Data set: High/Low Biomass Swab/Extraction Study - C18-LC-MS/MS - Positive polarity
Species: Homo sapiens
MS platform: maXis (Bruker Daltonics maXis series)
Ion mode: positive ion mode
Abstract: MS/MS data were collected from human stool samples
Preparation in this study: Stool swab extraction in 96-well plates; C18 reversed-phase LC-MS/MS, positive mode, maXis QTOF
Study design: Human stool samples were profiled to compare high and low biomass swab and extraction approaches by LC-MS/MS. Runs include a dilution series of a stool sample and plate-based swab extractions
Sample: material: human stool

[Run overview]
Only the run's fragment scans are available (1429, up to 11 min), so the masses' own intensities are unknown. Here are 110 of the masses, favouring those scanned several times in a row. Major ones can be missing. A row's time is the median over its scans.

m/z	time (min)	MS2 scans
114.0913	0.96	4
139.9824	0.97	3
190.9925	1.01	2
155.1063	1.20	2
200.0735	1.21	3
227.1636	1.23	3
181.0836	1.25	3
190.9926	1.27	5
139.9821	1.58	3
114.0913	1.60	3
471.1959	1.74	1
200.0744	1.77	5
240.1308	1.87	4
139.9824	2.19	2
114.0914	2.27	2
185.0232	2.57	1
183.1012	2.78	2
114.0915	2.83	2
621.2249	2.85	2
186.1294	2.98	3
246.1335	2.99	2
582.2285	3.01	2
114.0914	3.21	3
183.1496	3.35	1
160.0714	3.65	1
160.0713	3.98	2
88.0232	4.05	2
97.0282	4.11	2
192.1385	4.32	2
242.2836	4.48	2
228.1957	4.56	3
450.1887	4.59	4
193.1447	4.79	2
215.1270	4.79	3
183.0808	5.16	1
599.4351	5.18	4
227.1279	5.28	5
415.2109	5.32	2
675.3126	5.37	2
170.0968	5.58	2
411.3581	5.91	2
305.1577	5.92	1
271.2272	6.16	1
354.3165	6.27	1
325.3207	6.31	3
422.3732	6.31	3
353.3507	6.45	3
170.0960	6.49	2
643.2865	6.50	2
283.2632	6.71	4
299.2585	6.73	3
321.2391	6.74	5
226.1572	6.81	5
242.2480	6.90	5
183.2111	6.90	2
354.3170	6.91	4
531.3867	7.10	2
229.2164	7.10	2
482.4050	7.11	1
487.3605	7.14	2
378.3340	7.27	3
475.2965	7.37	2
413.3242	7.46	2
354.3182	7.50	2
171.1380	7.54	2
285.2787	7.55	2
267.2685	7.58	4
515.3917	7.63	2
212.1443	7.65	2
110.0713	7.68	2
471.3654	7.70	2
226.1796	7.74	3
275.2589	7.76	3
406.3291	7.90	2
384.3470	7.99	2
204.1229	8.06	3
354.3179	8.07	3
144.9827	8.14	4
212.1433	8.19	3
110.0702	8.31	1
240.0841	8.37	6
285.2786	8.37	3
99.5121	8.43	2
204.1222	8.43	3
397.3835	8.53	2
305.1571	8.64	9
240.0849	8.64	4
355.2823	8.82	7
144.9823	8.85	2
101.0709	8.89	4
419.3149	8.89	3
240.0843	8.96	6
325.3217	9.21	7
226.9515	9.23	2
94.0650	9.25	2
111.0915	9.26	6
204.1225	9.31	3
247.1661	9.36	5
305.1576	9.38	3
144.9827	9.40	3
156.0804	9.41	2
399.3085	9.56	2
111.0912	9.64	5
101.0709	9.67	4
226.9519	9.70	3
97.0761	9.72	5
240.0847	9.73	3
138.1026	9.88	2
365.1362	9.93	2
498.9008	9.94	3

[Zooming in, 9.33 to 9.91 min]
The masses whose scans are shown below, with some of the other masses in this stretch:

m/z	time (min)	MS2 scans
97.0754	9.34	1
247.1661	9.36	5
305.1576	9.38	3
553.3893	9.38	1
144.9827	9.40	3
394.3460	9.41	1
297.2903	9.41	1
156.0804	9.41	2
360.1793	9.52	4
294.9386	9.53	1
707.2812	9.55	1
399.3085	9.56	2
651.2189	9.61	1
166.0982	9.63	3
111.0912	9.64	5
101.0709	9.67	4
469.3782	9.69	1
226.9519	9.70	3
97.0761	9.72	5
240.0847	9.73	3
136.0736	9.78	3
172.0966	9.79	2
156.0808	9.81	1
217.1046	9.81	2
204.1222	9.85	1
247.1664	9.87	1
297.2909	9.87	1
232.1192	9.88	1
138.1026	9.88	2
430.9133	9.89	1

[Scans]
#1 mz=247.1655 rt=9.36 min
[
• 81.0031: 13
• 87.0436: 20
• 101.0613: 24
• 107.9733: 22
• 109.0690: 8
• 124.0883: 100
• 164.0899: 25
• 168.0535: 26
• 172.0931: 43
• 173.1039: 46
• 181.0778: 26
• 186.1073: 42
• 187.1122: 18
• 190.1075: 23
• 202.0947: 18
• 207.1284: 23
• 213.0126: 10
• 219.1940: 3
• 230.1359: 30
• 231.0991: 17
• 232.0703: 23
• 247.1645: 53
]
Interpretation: Possibly a dimer of the ion at 124.0883. Low-mass fragments fit 101.0613 C5H9O2+, 87.0436 C4H7O2+.

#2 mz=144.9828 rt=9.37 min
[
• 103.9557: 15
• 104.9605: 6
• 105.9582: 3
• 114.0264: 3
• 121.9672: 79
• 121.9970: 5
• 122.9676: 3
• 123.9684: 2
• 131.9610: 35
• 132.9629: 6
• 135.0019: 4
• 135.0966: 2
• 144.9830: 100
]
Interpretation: Probably not a sample metabolite as such: iron adduct ion, FeC3H7NO2+. This scan alone may not settle the call. Confidence 0.93.

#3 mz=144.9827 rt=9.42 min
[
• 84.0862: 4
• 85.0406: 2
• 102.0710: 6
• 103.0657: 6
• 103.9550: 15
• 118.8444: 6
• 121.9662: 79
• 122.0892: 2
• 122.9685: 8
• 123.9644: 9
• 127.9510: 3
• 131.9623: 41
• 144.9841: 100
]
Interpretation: Probably not a sample metabolite as such: iron adduct ion, FeC3H7NO2+. This scan alone may not settle the call. Confidence 0.93.

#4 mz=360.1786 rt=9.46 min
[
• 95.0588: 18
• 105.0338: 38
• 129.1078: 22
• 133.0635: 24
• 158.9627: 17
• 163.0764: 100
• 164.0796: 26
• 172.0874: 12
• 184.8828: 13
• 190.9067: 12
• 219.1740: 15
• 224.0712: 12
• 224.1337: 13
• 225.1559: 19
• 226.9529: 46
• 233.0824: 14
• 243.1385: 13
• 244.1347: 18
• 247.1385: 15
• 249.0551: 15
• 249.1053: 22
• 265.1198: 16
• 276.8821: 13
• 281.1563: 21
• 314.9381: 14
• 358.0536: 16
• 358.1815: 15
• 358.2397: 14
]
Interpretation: Best ion formula, uncertain: C20H26NO5+. This scan alone may not settle the call.

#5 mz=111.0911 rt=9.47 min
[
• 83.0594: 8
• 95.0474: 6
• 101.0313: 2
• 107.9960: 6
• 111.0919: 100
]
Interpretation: Best ion formula, uncertain: C6H11N2+. This scan alone may not settle the call.

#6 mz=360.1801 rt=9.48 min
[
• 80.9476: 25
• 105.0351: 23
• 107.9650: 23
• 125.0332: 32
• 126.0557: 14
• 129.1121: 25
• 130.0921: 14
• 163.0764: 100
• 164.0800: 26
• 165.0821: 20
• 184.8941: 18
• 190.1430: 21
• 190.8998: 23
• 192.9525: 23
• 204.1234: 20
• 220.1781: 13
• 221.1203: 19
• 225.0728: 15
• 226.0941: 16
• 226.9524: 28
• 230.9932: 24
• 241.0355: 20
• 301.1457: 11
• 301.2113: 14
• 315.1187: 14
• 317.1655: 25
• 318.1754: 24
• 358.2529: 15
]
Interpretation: Best ion formula, uncertain: C20H26NO5+. Some main peaks are unassigned, so the spectrum may be mixed.

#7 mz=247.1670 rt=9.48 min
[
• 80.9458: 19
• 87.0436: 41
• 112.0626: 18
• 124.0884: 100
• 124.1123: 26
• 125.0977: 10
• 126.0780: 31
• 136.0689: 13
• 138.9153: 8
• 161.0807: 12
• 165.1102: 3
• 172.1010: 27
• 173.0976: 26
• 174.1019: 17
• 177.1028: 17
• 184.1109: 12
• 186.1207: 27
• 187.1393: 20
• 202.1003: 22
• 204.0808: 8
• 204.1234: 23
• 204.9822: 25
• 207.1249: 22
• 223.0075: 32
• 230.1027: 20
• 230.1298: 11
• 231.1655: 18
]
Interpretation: Possibly a dimer of the ion at 124.0884. Low-mass fragments fit 125.0977 C8H13O+, 124.1123 C8H14N+, 87.0436 C4H7O2+.

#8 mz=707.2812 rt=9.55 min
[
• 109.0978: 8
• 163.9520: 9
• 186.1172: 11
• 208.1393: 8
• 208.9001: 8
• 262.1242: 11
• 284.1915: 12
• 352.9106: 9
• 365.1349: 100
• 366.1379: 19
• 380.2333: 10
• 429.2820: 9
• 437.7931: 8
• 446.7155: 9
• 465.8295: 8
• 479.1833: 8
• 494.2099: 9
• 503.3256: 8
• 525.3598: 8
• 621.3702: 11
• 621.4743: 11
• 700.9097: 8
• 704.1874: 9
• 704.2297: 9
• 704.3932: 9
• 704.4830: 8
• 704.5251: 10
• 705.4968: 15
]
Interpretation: [2M+Na]+ of C20H22O5; a weak lead is Di(propylene glycol) dibenzoate, CC(COCC(C)OC(=O)c1ccccc1)OC(=O)c1ccccc1 or something close to it. Another ion of the same compound would help confirm this. Confidence 0.65.

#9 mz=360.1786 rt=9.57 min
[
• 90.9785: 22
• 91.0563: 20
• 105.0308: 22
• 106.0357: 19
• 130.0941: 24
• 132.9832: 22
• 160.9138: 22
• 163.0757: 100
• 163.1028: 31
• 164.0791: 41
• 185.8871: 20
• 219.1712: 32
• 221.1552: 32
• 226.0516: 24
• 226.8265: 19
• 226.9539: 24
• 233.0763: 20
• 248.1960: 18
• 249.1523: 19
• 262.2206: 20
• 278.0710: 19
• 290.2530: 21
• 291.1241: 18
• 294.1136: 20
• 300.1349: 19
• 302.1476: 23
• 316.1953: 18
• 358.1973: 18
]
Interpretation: Composition C20H26NO5+; not identified further. This scan alone may not settle the call. Some main peaks are unassigned, so the spectrum may be mixed.

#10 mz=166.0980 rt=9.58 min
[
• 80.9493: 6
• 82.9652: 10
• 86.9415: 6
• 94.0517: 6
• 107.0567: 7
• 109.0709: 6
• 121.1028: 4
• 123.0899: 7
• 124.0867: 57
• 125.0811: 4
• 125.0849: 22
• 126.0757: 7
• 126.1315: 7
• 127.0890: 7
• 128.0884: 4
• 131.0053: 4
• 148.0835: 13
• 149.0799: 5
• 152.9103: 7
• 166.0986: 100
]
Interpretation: Ion C8H12N3O+, likely [M+H]+ of C8H11N3O; structure open. This scan alone may not settle the call. Confidence 0.73.
Peak assignments:
124.0867 = C6H10N3+ (C2H2O lost)
166.0986 = C8H12N3O+ precursor
Ranked candidates for C8H11N3O [M+H]+:
4% N-(2,4-diaminophenyl)acetamide, CC(=O)Nc1ccc(N)cc1N
3% CC(=O)Nc1ccc(C)c(N)n1 (in silico)
3% CC(=O)Nc1nc(N)ccc1C (in silico)
3% CC(=O)Nc1cc(C)cc(N)n1 (in silico)
87% something else

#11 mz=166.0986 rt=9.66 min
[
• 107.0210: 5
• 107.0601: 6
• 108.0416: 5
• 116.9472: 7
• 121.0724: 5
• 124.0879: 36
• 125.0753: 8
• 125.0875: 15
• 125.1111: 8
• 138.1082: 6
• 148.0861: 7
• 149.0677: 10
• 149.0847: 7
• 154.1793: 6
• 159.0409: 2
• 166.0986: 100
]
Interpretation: Best ion formula, uncertain: C8H12N3O+. This scan alone may not settle the call.

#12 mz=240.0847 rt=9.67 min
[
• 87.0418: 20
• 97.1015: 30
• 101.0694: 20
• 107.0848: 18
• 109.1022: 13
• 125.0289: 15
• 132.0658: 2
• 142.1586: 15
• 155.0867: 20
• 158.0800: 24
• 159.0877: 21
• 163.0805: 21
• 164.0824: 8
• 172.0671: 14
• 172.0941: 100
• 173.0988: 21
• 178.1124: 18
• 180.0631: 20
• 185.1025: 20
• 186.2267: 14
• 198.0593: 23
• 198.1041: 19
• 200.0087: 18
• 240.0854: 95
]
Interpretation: Mass differences fit C2H4O2 to 180.0631. Low-mass fragments fit 155.0867 C12H11+, 97.1015 C7H13+.

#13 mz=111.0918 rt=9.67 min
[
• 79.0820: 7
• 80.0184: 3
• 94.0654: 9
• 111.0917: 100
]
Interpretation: Composition C6H11N2+; not identified further.

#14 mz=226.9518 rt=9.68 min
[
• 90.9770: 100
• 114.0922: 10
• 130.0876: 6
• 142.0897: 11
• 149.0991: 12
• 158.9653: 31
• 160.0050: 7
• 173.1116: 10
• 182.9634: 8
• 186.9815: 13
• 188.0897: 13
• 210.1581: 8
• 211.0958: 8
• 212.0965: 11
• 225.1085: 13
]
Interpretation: Reads as salt cluster ion. This scan alone may not settle the call. Confidence 0.74.

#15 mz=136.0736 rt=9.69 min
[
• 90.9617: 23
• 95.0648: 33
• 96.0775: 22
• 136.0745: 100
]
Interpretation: Composition C6H11NNaO+; not identified further. Another ion of the same compound would help confirm this.

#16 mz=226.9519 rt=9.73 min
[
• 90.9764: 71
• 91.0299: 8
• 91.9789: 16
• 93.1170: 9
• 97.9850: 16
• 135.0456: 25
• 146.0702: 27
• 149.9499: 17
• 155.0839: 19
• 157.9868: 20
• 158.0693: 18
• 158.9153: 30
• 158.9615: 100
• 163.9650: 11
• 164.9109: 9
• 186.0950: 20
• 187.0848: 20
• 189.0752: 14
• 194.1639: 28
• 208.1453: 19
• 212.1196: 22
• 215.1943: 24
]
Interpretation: Reads as salt cluster ion. This scan alone may not settle the call. Confidence 0.95.

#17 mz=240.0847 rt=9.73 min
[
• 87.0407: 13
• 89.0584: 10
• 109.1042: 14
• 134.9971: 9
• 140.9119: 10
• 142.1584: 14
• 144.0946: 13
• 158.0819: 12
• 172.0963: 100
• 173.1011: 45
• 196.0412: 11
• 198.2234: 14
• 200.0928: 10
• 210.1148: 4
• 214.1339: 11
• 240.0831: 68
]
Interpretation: Best ion formula, uncertain: C9H15NNaO5+. Another ion of the same compound would help confirm this.

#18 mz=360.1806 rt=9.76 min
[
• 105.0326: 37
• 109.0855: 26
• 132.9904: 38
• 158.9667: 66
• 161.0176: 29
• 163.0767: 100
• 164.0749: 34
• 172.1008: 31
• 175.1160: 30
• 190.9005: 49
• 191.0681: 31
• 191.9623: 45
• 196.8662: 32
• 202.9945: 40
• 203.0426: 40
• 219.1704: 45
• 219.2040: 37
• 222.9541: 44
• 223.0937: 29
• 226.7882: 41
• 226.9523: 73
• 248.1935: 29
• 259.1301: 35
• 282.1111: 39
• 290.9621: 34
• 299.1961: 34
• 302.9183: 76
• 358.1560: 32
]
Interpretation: Composition C20H26NO5+; not identified further. This scan alone may not settle the call. Some main peaks are unassigned, so the spectrum may be mixed.

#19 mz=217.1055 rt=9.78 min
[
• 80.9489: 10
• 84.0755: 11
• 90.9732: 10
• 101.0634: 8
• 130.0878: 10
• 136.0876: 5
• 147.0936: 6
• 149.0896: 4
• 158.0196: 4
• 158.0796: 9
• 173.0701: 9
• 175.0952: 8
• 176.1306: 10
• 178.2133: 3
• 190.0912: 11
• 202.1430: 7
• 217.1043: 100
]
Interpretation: Mass differences fit C2H2O to 175.0952.

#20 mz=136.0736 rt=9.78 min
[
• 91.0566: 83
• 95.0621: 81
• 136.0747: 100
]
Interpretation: Composition C6H11NNaO+; not identified further. Another ion of the same compound would help confirm this.

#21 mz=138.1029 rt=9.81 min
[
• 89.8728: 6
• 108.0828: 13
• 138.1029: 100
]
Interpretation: Best ion formula, uncertain: C7H12N3+. This scan alone may not settle the call.

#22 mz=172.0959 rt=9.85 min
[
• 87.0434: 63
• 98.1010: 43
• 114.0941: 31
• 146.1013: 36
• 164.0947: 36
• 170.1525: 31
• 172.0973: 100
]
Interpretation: Best ion formula, uncertain: C8H14NO3+. This scan alone may not settle the call.

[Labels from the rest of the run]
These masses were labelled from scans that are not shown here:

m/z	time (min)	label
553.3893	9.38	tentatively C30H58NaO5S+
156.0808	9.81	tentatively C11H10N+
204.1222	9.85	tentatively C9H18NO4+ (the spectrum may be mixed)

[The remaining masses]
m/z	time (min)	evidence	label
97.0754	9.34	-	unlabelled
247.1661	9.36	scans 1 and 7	unlabelled
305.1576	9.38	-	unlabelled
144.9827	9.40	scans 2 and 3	probably an iron adduct ion
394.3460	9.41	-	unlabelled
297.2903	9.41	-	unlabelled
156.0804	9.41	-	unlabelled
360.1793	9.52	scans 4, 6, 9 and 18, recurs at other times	tentatively C20H26NO5+ (perhaps background, or a peak's tail)
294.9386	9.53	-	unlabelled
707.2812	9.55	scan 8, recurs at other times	tentatively Di(propylene glycol) dibenzoate or an isomer, C20H22O5 [2M+Na]+, usually a lab contaminant (perhaps background, or a peak's tail)
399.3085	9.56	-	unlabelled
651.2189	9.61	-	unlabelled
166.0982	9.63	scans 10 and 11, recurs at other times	probably C8H11N3O [M+H]+ (perhaps background, or a peak's tail)
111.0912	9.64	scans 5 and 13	tentatively C6H11N2+
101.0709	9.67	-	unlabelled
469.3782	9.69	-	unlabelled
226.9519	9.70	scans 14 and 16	probably a salt cluster ion
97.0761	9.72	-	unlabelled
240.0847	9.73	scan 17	tentatively C9H15NNaO5+
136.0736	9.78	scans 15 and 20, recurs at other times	probably C6H11NNaO+ (perhaps background, or a peak's tail)
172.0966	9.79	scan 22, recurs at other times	tentatively C8H14NO3+ (perhaps background, or a peak's tail)
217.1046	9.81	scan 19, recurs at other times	unlabelled (perhaps background, or a peak's tail)
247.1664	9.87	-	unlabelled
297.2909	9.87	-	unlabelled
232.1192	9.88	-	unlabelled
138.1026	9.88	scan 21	tentatively C7H12N3+
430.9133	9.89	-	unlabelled